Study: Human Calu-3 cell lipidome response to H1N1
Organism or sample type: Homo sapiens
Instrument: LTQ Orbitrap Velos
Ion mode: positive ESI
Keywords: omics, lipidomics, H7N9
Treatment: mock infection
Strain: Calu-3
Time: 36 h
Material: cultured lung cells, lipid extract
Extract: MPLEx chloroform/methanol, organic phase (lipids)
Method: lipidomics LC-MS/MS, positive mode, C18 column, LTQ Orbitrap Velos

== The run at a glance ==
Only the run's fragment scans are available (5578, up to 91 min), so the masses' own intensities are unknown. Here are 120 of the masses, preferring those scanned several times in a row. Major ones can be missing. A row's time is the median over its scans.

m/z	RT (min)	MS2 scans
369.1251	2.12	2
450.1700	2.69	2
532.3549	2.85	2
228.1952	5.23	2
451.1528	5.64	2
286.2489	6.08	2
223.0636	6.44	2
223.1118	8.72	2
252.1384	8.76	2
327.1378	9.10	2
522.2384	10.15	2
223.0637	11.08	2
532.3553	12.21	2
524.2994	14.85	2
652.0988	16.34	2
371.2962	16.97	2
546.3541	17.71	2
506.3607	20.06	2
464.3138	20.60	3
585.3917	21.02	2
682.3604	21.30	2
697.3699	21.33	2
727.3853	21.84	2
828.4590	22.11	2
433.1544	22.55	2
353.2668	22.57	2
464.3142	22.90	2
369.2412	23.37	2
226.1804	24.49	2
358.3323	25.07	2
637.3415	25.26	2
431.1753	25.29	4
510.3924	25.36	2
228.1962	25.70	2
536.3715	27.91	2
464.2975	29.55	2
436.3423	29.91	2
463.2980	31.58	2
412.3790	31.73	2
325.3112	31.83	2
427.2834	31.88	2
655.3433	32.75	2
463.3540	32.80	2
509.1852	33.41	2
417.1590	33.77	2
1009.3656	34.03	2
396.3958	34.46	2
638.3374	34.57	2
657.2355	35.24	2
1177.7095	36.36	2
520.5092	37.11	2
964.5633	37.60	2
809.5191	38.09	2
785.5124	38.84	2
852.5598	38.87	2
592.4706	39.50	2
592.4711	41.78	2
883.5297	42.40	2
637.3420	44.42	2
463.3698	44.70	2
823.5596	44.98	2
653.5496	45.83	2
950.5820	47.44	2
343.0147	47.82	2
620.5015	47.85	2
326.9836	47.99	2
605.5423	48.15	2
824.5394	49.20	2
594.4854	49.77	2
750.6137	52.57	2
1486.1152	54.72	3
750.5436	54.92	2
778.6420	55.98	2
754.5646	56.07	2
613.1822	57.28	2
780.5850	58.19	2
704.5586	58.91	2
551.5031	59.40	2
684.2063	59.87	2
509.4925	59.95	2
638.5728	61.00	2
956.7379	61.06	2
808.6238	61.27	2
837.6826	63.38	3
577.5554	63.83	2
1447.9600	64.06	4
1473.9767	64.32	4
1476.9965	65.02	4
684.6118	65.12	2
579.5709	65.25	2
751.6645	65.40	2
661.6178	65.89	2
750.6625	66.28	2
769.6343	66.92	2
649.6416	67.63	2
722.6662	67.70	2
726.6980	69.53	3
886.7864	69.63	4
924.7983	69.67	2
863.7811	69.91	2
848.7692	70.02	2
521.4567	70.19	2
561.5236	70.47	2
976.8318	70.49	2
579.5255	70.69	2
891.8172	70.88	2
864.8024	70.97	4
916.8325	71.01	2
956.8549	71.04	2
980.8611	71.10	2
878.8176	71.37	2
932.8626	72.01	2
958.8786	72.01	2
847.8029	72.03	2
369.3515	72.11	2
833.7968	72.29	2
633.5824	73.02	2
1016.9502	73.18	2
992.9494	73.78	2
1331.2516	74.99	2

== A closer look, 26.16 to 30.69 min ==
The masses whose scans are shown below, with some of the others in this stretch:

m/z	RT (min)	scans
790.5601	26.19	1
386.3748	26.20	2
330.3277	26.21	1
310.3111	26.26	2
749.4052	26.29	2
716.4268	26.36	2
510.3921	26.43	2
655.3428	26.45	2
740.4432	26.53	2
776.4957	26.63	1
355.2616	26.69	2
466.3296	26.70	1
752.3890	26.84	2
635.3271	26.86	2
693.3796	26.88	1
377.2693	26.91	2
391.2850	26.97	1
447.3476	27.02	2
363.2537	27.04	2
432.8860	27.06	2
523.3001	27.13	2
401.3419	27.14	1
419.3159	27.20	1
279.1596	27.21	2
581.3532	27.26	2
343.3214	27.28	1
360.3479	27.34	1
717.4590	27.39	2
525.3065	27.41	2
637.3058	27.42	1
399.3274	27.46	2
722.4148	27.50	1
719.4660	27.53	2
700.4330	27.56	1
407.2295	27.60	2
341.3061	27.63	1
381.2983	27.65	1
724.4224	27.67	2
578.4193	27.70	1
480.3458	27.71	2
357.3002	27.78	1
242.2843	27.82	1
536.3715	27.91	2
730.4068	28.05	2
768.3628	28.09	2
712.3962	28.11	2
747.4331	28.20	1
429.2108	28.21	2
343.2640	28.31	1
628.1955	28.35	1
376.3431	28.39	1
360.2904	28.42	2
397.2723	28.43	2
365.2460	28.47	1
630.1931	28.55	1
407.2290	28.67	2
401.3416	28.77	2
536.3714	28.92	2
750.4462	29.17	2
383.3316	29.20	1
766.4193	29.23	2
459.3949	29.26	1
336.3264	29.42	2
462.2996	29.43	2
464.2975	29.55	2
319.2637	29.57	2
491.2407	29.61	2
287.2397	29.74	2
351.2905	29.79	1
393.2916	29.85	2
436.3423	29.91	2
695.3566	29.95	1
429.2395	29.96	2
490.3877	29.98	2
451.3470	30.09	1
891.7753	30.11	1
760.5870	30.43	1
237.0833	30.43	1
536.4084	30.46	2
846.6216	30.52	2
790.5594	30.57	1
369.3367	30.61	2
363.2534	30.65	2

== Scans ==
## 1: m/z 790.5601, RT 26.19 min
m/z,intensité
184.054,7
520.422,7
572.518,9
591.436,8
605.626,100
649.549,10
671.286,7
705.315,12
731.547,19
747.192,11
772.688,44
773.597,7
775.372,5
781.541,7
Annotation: Best ion formula, uncertain: C42H81NO10P+.
Annotated peaks:
  520.422 C28H58NO7+
  591.436 C32H64O7P+
  605.626 C41H81O2+

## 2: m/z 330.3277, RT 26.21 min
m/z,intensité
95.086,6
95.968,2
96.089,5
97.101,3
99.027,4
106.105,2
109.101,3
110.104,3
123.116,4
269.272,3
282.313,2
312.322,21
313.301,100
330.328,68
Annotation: Losses from the precursor: NH3 to 313.301. By mass alone: 95.086 C7H11+.

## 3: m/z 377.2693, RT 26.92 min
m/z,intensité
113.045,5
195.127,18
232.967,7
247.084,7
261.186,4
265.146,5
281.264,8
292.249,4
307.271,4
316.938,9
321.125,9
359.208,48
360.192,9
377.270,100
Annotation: Best ion formula, uncertain: C23H37O4+. This scan alone may not settle the call.

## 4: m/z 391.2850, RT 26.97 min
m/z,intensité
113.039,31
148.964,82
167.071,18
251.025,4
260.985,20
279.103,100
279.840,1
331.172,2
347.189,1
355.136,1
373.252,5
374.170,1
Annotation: Best ion formula, uncertain: C24H39O4+. This scan alone may not settle the call. Some main peaks are unassigned, so the spectrum may be mixed.

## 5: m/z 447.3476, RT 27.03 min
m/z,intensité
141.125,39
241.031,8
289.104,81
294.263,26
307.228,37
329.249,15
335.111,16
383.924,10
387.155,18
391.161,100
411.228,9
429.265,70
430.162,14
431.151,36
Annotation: Best ion formula, uncertain: C28H47O4+. Some main peaks are unassigned, so the spectrum may be mixed.

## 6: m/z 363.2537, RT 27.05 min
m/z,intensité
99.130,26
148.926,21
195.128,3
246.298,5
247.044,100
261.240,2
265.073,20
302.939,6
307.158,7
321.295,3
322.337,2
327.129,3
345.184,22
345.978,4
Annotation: Composition C22H35O4+; not identified further. This scan alone may not settle the call. Some main peaks are unassigned, so the spectrum may be mixed.

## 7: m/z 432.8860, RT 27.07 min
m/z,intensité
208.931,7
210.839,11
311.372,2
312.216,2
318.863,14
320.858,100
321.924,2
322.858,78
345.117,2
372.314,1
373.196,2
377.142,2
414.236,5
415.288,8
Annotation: Likely inorganic or metal-containing ion.

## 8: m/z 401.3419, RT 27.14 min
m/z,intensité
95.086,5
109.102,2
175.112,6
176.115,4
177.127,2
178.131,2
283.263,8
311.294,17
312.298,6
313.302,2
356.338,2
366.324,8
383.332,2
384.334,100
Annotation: Composition C27H45O2+; not identified further. Some main peaks are unassigned, so the spectrum may be mixed.

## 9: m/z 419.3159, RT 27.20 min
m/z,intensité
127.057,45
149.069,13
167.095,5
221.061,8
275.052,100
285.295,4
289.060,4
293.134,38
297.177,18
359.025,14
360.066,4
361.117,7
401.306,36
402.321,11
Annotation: Best ion formula, uncertain: C26H43O4+. Some main peaks are unassigned, so the spectrum may be mixed.

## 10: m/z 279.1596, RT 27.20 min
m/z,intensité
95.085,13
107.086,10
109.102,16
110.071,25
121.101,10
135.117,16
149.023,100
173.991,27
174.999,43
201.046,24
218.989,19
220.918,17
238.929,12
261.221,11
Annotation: Best ion formula, uncertain: C16H23O4+.

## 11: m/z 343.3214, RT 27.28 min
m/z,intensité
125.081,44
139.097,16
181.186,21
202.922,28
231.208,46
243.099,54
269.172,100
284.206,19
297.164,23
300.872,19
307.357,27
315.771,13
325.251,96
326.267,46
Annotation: Best ion formula, uncertain: C21H43O3+. Some main peaks are unassigned, so the spectrum may be mixed.

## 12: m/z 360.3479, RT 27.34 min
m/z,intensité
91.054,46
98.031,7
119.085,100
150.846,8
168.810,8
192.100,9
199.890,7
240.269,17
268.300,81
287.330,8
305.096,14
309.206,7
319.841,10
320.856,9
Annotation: Best ion formula, uncertain: C21H46NO3+. This scan alone may not settle the call.
Annotated peaks:
  91.054 C7H7+
  119.085 C9H11+
  240.269 C16H34N+
  268.300 C18H38N+ (C3H8O3 lost)
Structure candidates for C21H42O3 [M+NH4]+, most likely first:
  Propylene glycol monostearate, CCCCCCCCCCCCCCCCCC(=O)OCC(C)O, p=0.14
  other, p=0.86

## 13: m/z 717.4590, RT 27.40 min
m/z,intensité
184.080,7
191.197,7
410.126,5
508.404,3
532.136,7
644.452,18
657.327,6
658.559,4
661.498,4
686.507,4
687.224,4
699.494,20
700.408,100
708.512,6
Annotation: Best ion formula, uncertain: C42H61N4O6+. This scan alone may not settle the call. Some main peaks are unassigned, so the spectrum may be mixed.

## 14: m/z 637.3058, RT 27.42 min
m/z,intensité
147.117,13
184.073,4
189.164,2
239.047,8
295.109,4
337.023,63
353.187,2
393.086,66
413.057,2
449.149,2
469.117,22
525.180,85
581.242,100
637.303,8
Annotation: Best ion formula, uncertain: C33H51O8P2+.
Annotated peaks:
  147.117 C11H15+
  239.047 C11H12O4P+
  337.023 C11H15O8P2+
  393.086 C15H23O8P2+
  469.117 C21H27O8P2+
  525.180 C25H35O8P2+
  581.242 C29H43O8P2+ (C4H8 lost)
  637.303 C33H51O8P2+ (precursor)
Structure candidates for C33H50O8P2 [M+H]+, most likely first:
  CC(C)(C)c1ccc(OP2(=O)OCC3(CO2)COP(=O)(Oc2ccc(C(C)(C)C)cc2C(C)(C)C)OC3)c(C(C)(C)C)c1, p=0.28
  other, p=0.72

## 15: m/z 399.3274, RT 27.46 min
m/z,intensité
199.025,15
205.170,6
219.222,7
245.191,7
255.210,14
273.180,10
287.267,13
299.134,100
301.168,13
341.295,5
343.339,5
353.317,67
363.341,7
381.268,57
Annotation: Best ion formula, uncertain: C27H43O2+. This scan alone may not settle the call. Some main peaks are unassigned, so the spectrum may be mixed.

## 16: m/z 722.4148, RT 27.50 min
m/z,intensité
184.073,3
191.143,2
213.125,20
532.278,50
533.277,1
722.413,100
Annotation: Tentatively Antioxidant TH-1790, Cc1cc(C(C)(C)C)c(O)c(C)c1Cn1c(=O)n(Cc2c(C)cc(C(C)(C)C)c(O)c2C)c(=O)n(Cc2c(C)cc(C(C)(C)C)c(O)c2C)c1=O (C42H57N3O6, [M+Na]+). Likely class: Benzene and substituted derivatives.
Annotated peaks:
  191.143 C13H19O+
  213.125 C13H18NaO+
  532.278 C29H39N3NaO5+
  722.413 C42H57N3NaO6+ (precursor)
Structure candidates for C42H57N3O6 [M+Na]+, most likely first:
  Antioxidant TH-1790, Cc1cc(C(C)(C)C)c(O)c(C)c1Cn1c(=O)n(Cc2c(C)cc(C(C)(C)C)c(O)c2C)c(=O)n(Cc2c(C)cc(C(C)(C)C)c(O)c2C)c1=O, p=0.57
  CCc1cc(Cn2c(=O)n(Cc3cc(CC)c(O)c(C(C)(C)C)c3)c(=O)n(Cc3cc(CC)c(O)c(C(C)(C)C)c3)c2=O)cc(C(C)(C)C)c1O, p=0.04
  CC(C)c1cc(Cn2c(=O)n(Cc3cc(C(C)C)c(O)c(C(C)C)c3)c(=O)n(Cc3cc(C(C)C)c(O)c(C(C)C)c3)c2=O)cc(C(C)C)c1O, p=0.04
  other, p=0.35

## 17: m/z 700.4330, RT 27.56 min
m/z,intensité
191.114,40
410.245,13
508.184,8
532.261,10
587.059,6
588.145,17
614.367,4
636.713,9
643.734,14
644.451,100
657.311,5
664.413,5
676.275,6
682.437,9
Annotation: Comes out with scan 16, and the two masses fit one molecule, C42H57N3O6, as [M+Na]+ there and [M+H]+ here. The ion is then C42H58N3O6+.

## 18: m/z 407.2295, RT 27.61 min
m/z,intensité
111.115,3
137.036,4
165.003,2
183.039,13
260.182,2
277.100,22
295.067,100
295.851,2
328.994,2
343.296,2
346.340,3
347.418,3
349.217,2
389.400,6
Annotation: Composition C20H39O4S2+; not identified further. This scan alone may not settle the call. Some main peaks are unassigned, so the spectrum may be mixed.

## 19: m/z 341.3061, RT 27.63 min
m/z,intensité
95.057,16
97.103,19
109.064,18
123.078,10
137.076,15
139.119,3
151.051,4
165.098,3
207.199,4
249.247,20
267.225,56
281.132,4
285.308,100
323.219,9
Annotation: Best ion formula, uncertain: C21H41O3+. This scan alone may not settle the call.

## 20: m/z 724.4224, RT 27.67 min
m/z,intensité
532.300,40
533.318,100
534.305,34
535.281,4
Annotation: Best ion formula, uncertain: C42H57N3NaO6+. The selected precursor is its M+2 isotope peak.

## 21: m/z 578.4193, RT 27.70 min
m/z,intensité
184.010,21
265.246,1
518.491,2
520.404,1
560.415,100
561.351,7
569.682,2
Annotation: Composition C30H61NO7P+; not identified further. This scan alone may not settle the call.

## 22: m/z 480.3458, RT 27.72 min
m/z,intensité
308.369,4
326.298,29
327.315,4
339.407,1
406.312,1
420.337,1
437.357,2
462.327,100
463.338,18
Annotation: Composition C24H51NO6P+; not identified further. This scan alone may not settle the call. Some main peaks are unassigned, so the spectrum may be mixed.

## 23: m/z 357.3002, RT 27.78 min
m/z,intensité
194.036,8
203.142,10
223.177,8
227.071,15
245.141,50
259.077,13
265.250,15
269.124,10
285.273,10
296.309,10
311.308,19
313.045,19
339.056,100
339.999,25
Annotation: Best ion formula, uncertain: C21H41O4+. This scan alone may not settle the call. Some main peaks are unassigned, so the spectrum may be mixed.

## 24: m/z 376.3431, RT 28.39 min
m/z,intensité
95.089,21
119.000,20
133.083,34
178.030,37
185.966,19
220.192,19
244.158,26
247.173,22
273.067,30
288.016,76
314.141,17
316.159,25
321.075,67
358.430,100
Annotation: Best ion formula, uncertain: C21H46NO4+. This ion alone may not settle the call.

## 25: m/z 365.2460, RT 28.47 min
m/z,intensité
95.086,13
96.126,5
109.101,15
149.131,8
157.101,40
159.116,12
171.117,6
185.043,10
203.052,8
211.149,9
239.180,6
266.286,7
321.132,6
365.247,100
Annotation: Best ion formula, uncertain: C23H34NaO2+. This ion alone may not settle the call.
Annotated peaks:
  95.086 C7H11+
  109.101 C8H13+
  157.101 C12H13+
  159.116 C12H15+
  171.117 C13H15+
  211.149 C16H19+
  239.180 C18H23+
  365.247 C23H34NaO2+ (precursor)

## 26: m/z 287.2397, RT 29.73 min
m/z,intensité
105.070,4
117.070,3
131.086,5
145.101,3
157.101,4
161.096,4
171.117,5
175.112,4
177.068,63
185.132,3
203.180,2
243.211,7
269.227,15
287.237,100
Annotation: Not annotated.

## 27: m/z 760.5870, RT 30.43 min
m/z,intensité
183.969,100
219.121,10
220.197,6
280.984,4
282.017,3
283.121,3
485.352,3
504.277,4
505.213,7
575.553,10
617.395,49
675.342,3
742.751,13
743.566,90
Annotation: Composition C42H83NO8P+; not identified further. This scan alone may not settle the call. Some main peaks are unassigned, so the spectrum may be mixed.

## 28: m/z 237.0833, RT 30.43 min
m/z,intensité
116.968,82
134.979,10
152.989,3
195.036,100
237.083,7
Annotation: Likely inorganic or metal-containing ion.

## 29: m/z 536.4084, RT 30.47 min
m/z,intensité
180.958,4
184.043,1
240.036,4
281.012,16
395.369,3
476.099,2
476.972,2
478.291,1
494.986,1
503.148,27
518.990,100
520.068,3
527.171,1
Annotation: Composition C28H59NO6P+; not identified further. This scan alone may not settle the call.

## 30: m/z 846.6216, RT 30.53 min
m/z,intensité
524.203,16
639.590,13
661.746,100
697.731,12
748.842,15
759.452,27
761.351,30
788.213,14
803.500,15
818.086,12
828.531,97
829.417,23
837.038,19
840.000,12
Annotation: Best ion formula, uncertain: C46H89NO10P+. This scan alone may not settle the call. Some main peaks are unassigned, so the spectrum may be mixed.

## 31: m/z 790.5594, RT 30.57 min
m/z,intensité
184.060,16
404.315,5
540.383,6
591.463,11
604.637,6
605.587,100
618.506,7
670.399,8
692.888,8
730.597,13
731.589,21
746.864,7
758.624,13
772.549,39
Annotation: Best ion formula, uncertain: C42H81NO10P+.
Annotated peaks:
  184.060 C8H10NO4+
  404.315 C25H42NO3+
  540.383 C30H55NO5P+
  591.463 C36H63O6+
  605.587 C40H77O3+
  772.549 C42H79NO9P+ (H2O lost)

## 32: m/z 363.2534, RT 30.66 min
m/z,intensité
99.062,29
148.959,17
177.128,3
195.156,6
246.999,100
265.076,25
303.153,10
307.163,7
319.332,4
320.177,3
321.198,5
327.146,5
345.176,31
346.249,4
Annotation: Best ion formula, uncertain: C22H35O4+. Some main peaks are unassigned, so the spectrum may be mixed.

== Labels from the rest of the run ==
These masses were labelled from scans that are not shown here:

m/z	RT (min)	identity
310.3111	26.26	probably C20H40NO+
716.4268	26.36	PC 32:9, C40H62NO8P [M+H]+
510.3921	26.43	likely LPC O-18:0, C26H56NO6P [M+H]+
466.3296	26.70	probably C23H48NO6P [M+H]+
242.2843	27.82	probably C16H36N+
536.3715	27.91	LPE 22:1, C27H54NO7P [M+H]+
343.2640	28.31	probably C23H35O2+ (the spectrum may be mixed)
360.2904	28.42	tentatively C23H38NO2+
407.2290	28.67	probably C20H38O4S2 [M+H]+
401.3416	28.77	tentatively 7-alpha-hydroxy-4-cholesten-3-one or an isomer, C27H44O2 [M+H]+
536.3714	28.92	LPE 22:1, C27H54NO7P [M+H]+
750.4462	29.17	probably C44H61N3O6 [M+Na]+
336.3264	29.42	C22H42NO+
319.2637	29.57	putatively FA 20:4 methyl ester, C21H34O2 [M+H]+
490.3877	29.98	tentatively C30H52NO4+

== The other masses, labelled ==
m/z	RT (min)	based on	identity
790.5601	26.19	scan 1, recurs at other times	tentatively C42H81NO10P+ (perhaps background, or a peak's tail)
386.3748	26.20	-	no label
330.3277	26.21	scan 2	no label
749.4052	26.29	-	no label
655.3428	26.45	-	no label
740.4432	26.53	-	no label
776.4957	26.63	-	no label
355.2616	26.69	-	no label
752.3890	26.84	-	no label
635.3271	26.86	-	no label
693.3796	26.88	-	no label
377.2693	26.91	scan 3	tentatively C23H37O4+
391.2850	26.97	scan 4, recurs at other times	tentatively C24H39O4+ (the spectrum may be mixed) (perhaps background, or a peak's tail)
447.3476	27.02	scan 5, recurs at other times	tentatively C28H47O4+ (the spectrum may be mixed) (perhaps background, or a peak's tail)
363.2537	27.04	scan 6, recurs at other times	probably C22H35O4+ (the spectrum may be mixed) (perhaps background, or a peak's tail)
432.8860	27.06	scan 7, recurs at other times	probably an inorganic or metal-containing ion (perhaps background, or a peak's tail)
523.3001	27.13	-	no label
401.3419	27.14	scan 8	probably C27H45O2+ (the spectrum may be mixed)
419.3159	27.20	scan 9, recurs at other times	tentatively C26H43O4+ (the spectrum may be mixed) (perhaps background, or a peak's tail)
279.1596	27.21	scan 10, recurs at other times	tentatively C16H23O4+ (perhaps background, or a peak's tail)
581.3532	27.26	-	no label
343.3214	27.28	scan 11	tentatively C21H43O3+ (the spectrum may be mixed)
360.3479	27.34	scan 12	tentatively C21H46NO3+
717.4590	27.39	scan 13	tentatively C42H61N4O6+ (the spectrum may be mixed)
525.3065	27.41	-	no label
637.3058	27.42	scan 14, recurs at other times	tentatively C33H51O8P2+ (perhaps background, or a peak's tail)
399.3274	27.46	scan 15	tentatively C27H43O2+ (the spectrum may be mixed)
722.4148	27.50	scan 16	tentatively Antioxidant TH-1790, C42H57N3O6 [M+Na]+, usually a lab contaminant
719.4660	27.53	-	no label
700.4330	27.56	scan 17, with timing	probably [M+H]+ of the molecule that gives 722.4148 (tentatively Antioxidant TH-1790), usually a lab contaminant
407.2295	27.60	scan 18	probably C20H39O4S2+ (the spectrum may be mixed)
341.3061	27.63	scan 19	tentatively C21H41O3+
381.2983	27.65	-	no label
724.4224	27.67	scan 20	perhaps an isotope peak of C42H57N3NaO6+
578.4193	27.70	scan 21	probably C30H61NO7P+
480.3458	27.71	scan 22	probably C24H51NO6P+ (the spectrum may be mixed)
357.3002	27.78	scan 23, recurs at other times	tentatively C21H41O4+ (the spectrum may be mixed) (perhaps background, or a peak's tail)
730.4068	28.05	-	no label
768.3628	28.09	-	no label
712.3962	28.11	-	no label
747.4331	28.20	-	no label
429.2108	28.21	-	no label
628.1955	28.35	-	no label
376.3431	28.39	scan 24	tentatively C21H46NO4+
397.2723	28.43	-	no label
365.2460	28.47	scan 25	tentatively C23H34NaO2+
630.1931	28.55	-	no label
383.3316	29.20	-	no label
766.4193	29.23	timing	probably [M+K]+ of the molecule that gives 750.4462 (C44H61N3O6)
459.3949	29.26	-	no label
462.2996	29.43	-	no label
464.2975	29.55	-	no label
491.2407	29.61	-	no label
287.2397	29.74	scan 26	no label
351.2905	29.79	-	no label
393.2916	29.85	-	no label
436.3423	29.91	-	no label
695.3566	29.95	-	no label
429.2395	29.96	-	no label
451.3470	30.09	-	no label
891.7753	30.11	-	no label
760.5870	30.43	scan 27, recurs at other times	probably C42H83NO8P+ (the spectrum may be mixed) (perhaps background, or a peak's tail)
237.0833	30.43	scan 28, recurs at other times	probably an inorganic or metal-containing ion (perhaps background, or a peak's tail)
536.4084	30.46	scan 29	probably C28H59NO6P+
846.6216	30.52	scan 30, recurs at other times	tentatively C46H89NO10P+ (the spectrum may be mixed) (perhaps background, or a peak's tail)
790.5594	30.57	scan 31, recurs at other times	tentatively C42H81NO10P+ (perhaps background, or a peak's tail)
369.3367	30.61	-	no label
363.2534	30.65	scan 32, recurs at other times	tentatively C22H35O4+ (the spectrum may be mixed) (perhaps background, or a peak's tail)

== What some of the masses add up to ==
- At 27.50 min, 2 masses probably come from one molecule, tentatively Antioxidant TH-1790 (C42H57N3O6), usually a lab contaminant: 722.4148 [M+Na]+ and 700.4330 [M+H]+.
- At 29.17 min, 2 masses probably come from one molecule, C44H61N3O6: 750.4462 [M+Na]+ and 766.4193 [M+K]+.